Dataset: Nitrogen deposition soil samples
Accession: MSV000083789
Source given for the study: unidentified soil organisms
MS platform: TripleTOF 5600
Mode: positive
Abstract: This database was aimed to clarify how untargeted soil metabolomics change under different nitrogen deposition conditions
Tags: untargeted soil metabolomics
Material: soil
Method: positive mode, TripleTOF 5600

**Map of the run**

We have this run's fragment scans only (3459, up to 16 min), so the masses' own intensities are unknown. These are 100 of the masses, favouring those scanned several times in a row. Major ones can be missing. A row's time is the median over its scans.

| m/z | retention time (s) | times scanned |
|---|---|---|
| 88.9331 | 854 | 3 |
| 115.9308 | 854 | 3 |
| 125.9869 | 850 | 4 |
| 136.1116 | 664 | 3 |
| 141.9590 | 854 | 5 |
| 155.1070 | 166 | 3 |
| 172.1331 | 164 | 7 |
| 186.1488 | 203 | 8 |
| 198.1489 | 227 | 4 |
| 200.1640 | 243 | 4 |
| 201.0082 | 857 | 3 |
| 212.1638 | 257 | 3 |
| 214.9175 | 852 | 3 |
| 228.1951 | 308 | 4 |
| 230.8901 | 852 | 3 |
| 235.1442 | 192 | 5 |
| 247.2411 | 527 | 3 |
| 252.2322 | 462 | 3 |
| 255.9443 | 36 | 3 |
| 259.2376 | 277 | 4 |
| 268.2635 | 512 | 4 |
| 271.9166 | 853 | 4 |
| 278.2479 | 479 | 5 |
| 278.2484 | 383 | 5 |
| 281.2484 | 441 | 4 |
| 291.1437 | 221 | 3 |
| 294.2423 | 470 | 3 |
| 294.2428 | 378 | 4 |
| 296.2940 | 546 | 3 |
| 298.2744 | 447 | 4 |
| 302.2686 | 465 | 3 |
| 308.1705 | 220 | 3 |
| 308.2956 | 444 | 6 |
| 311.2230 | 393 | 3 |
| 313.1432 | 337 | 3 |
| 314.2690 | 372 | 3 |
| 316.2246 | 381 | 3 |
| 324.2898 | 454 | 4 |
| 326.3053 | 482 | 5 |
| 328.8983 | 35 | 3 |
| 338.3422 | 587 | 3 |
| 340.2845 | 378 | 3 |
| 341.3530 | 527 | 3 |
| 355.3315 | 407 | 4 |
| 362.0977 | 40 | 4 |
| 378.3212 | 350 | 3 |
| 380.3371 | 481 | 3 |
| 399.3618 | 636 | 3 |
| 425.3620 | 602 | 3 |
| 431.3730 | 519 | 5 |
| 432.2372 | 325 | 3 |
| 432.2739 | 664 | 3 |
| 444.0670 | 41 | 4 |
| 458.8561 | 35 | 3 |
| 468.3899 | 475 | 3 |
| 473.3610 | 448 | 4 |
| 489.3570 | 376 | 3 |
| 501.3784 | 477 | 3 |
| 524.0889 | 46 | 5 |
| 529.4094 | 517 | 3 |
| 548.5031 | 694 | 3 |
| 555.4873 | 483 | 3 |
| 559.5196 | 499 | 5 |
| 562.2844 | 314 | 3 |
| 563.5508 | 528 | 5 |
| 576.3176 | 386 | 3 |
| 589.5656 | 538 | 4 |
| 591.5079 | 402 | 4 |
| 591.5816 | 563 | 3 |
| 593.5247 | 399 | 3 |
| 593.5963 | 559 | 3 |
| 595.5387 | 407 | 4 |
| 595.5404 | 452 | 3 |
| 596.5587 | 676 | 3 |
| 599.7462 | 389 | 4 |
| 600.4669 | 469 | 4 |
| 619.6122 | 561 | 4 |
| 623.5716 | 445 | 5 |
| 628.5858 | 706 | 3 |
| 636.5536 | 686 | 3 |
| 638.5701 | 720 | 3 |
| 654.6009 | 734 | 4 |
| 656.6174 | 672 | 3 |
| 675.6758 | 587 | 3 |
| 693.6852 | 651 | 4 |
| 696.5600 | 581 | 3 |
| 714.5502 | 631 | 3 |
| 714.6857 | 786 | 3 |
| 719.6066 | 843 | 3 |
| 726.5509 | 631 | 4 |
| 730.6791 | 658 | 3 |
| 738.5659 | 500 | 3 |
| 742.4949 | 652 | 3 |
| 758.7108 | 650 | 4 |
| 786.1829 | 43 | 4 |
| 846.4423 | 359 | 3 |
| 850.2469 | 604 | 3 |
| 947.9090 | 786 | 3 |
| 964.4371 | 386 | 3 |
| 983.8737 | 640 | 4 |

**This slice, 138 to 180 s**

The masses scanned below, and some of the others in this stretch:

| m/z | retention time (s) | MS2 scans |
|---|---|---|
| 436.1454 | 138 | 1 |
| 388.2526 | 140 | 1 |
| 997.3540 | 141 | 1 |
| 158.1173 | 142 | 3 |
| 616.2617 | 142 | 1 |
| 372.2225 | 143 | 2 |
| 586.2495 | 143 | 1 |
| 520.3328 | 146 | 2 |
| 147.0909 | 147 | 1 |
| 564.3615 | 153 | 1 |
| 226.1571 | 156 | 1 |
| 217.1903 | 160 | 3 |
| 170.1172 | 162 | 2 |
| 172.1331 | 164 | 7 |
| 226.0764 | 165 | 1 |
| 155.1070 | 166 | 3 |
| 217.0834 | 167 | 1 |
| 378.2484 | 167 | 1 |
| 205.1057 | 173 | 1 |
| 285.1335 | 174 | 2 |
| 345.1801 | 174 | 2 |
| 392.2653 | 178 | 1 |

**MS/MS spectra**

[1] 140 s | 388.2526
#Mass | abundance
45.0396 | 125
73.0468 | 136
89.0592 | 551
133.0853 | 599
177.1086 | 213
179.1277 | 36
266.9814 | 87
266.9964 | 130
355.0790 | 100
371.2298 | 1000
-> Likely Octaethylene glycol, OCCOCCOCCOCCOCCOCCOCCOCCO (C16H34O9, [M+NH4]+).
Annotated peaks: 89.0592 = C4H9O2+ (*CCOCCO) | 133.0853 = C6H13O3+ (*CCOCCOCCO) | 371.2298 = C16H35O9+ (NH3 lost)
Chance of each structure for C16H34O9 [M+NH4]+: Octaethylene glycol, OCCOCCOCCOCCOCCOCCOCCOCCO (0.90) | none of these (0.10)

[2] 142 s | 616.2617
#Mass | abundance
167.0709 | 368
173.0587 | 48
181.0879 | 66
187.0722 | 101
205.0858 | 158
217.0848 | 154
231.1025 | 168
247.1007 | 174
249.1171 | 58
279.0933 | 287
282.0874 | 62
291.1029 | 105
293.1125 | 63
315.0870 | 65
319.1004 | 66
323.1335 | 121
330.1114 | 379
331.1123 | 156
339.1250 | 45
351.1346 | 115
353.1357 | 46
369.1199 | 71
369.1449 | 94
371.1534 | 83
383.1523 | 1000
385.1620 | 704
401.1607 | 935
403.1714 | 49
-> Ion formula C28H42NO14+; adduct and structure open.
Annotated peaks: 167.0709 = C9H11O3+ | 205.0858 = C12H13O3+ | 217.0848 = C13H13O3+ | 231.1025 = C14H15O3+ | 247.1007 = C17H13NO+• | 291.1029 = C19H15O3+ | 315.0870 = C17H15O6+ | 323.1335 = C13H23O9+ | 351.1346 = C17H21NO7+• | 369.1199 = C17H21O9+ | 371.1534 = C14H27O11+

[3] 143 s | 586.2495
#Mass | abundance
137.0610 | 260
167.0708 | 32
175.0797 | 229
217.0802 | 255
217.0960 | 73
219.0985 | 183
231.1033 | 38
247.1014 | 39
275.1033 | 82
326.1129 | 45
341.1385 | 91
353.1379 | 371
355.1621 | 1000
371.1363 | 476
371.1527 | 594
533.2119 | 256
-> Best ion formula, uncertain: C27H40NO13+.
Annotated peaks: 137.0610 = C8H9O2+ | 355.1621 = C14H27O10+ | 371.1363 = C17H23O9+ | 533.2119 = C23H35NO13+•

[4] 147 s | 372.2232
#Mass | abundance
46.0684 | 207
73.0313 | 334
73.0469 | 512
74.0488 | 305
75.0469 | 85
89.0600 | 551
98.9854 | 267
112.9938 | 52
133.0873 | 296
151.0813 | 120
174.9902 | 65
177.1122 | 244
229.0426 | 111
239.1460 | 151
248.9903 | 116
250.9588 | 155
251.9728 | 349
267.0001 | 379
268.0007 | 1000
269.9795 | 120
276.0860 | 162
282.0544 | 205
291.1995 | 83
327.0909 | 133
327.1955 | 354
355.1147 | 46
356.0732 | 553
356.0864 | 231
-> Likely formula C15H30O9 ([M+NH4]+, ion C15H34NO9+). Some main peaks are unassigned, so the spectrum may be mixed.

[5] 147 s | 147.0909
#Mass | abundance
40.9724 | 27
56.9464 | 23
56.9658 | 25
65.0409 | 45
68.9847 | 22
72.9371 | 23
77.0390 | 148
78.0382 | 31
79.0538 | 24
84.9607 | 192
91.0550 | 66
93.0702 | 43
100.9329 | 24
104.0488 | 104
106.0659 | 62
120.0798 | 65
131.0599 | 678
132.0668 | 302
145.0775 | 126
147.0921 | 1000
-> Tentatively Dimethylbenzimidazole, Cc1cc2nc[nH]c2cc1C (C9H10N2, [M+H]+). Class: Benzimidazoles.
Annotated peaks: 77.0390 = C6H5+ (C3H6N2 lost) | 91.0550 = C7H7+ (C2H4N2 lost) | 93.0702 = C7H9+ (C2H2N2 lost) | 104.0488 = C7H6N+ (C2H5N lost) | 106.0659 = C7H8N+ (C2H3N lost) | 131.0599 = C8H7N2+ (CH4 lost) | 147.0921 = C9H11N2+ precursor
Chance of each structure for C9H10N2 [M+H]+: Dimethylbenzimidazole, Cc1cc2nc[nH]c2cc1C (0.69) | 4,7-dimethyl-3H-cyclopenta[d]pyrimidine, Cc1ccc2c(C)[nH]cnc1-2 (0.14) | 4,5-dimethyl-1H-benzimidazole, Cc1ccc2[nH]cnc2c1C (0.04) | none of these (0.13)

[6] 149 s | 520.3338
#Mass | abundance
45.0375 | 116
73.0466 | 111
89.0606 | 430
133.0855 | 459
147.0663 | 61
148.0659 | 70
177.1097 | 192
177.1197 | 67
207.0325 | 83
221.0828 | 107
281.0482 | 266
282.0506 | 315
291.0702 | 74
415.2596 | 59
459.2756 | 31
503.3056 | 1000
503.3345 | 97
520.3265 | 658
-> Low-mass fragments fit 89.0606 C4H9O2+. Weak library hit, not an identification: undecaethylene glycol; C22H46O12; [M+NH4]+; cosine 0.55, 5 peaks.

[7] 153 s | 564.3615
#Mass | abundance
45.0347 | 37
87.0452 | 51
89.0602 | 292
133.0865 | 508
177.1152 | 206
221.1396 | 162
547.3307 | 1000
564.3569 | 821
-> Ion formula C24H54NO13+; adduct and structure open.
Annotated peaks: 87.0452 = C4H7O2+ | 89.0602 = C4H9O2+ | 133.0865 = C6H13O3+ | 177.1152 = C11H15NO+• | 221.1396 = C10H21O5+ | 547.3307 = C24H51O13+ (NH3 lost) | 564.3569 = C24H54NO13+ precursor

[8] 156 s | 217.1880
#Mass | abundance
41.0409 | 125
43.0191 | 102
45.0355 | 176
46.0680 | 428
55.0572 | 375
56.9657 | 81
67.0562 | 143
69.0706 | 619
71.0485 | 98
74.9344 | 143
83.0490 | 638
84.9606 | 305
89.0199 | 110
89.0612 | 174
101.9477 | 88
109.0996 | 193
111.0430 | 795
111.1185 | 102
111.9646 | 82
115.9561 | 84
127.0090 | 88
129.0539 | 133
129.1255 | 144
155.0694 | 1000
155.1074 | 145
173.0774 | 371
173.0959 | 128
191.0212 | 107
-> Not annotated.

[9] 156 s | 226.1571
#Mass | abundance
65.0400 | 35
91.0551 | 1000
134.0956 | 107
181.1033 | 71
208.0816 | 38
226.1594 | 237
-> Ion formula C16H20N+; adduct and structure open. Class: Benzene and substituted derivatives.
Annotated peaks: 91.0551 = C7H7+ | 134.0956 = C9H12N+ (C7H8 lost) | 226.1594 = C16H20N+ precursor

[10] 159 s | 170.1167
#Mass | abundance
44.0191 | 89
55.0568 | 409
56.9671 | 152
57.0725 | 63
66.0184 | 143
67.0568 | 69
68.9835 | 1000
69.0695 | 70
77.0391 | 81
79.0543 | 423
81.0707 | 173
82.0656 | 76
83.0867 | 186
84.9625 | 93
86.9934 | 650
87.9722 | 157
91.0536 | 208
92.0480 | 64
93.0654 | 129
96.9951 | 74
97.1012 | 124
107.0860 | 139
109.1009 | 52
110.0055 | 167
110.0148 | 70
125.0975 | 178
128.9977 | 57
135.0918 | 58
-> Ion formula C9H16NO2+; adduct and structure open. Some main peaks are unassigned, so the spectrum may be mixed.

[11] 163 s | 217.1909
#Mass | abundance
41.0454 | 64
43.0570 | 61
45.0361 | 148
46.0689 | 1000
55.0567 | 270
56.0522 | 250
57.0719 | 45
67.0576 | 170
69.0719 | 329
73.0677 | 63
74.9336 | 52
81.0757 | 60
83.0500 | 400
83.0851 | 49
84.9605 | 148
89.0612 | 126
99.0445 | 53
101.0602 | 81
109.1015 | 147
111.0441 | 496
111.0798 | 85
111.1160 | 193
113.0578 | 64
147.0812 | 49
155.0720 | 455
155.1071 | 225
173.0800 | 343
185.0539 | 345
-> Low-mass fragments fit 111.1160 C8H15+, 89.0612 C4H9O2+.

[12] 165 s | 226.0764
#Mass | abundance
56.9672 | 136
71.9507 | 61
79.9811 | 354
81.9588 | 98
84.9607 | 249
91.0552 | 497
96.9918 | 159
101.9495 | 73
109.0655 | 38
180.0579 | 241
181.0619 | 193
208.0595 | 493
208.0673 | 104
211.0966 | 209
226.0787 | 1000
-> Mass differences fit H2O to 208.0673. Low-mass fragments fit 91.0552 C7H7+.

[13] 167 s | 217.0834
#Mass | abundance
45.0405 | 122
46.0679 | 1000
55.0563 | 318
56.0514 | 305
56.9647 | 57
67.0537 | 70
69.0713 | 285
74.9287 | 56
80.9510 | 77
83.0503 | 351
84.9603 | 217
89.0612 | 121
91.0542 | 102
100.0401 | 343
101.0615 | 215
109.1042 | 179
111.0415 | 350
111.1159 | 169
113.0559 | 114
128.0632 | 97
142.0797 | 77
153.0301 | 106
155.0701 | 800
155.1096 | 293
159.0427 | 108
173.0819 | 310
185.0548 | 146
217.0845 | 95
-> Low-mass fragments fit 100.0401 C4H6NO2+, 91.0542 C7H7+, 89.0612 C4H9O2+, 83.0503 C5H7O+, 69.0713 C5H9+.

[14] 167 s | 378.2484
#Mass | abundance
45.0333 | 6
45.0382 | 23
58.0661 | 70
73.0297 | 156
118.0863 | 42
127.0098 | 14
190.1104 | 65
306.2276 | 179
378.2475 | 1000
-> Best ion formula, uncertain: C18H36NO7+.
Annotated peaks: 58.0661 = C3H8N+ | 73.0297 = C3H5O2+ | 118.0863 = C5H12NO2+ | 306.2276 = C15H32NO5+ (C3H4O2 lost) | 378.2475 = C18H36NO7+ precursor

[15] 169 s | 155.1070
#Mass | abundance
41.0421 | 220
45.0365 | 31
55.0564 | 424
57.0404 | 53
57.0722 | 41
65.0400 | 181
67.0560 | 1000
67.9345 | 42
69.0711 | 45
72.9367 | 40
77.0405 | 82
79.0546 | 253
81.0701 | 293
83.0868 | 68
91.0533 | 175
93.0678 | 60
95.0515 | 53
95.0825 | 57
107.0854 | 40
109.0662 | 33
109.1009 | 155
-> Ion formula C9H15O2+; adduct and structure open. A better scan would help confirm this. Some main peaks are unassigned, so the spectrum may be mixed.

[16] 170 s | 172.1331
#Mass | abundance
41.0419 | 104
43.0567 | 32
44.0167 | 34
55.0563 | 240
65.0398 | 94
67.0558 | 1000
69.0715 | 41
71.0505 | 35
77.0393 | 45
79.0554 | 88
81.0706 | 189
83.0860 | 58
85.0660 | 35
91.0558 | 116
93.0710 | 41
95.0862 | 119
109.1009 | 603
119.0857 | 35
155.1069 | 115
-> Ion formula C9H18NO2+; adduct and structure open. Some main peaks are unassigned, so the spectrum may be mixed.

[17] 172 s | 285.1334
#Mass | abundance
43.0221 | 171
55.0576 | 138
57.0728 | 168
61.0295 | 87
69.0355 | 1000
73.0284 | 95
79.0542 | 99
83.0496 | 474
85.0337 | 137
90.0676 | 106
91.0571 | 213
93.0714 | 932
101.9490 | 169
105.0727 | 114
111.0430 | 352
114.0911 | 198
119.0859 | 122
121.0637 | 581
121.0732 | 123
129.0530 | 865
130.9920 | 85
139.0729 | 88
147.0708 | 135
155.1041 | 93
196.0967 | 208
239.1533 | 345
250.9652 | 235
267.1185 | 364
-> Ion formula C14H21O6+; adduct and structure open. A better scan would help confirm this. Some main peaks are unassigned, so the spectrum may be mixed.

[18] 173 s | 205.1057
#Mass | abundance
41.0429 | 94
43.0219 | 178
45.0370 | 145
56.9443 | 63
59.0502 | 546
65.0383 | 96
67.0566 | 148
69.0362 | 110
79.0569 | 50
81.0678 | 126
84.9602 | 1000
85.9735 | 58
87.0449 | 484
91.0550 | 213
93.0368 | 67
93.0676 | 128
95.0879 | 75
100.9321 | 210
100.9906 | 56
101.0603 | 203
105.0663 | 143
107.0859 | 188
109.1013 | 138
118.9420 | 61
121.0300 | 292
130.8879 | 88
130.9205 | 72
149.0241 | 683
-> Likely formula C9H16O5 ([M+H]+, ion C9H17O5+). Some main peaks are unassigned, so the spectrum may be mixed.

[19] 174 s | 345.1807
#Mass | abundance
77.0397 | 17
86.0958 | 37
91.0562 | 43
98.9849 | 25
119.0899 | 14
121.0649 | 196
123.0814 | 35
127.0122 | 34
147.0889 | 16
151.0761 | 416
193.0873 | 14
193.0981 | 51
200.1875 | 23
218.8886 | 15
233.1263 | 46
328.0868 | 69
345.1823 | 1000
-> Likely formula C19H24N2O4 ([M+H]+, ion C19H25N2O4+).
Annotated peaks: 77.0397 = C6H5+ | 86.0958 = C5H12N+ | 121.0649 = C8H9O+ | 123.0814 = C8H11O+ | 151.0761 = C9H11O2+ | 193.0981 = C10H13N2O2+ | 345.1823 = C19H25N2O4+ precursor

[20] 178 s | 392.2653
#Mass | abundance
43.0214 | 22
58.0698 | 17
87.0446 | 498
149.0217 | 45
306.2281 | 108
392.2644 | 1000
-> Low-mass fragments fit 87.0446 C4H7O2+. Tentative formulas, best first: C19H38NO7+ 0.49.

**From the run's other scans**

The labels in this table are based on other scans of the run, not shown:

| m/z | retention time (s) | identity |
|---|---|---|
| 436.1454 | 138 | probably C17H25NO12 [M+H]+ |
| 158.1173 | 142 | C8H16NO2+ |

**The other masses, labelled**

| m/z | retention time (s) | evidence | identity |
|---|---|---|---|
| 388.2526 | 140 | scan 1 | likely Octaethylene glycol, C16H34O9 [M+NH4]+, usually a lab contaminant |
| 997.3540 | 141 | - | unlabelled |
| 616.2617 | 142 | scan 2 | C28H42NO14+ |
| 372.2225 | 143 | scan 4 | probably C15H30O9 [M+NH4]+ (the spectrum may be mixed) |
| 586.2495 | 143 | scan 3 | tentatively C27H40NO13+ |
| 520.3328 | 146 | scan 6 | unlabelled |
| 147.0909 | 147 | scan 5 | tentatively Dimethylbenzimidazole, C9H10N2 [M+H]+ |
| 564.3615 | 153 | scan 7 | C24H54NO13+ |
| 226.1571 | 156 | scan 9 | C16H20N+ |
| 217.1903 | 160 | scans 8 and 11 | unlabelled |
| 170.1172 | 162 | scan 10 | probably C9H16NO2+ (the spectrum may be mixed) |
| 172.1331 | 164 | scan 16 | probably C9H18NO2+ (the spectrum may be mixed) |
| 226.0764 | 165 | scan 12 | unlabelled |
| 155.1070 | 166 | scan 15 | probably C9H15O2+ (the spectrum may be mixed) |
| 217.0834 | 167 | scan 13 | unlabelled |
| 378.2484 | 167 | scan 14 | tentatively C18H36NO7+ |
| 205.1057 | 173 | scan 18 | probably C9H16O5 [M+H]+ (the spectrum may be mixed) |
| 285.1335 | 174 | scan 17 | probably C14H21O6+ (the spectrum may be mixed) |
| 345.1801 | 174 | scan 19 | probably C19H24N2O4 [M+H]+ |
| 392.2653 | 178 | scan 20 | unlabelled |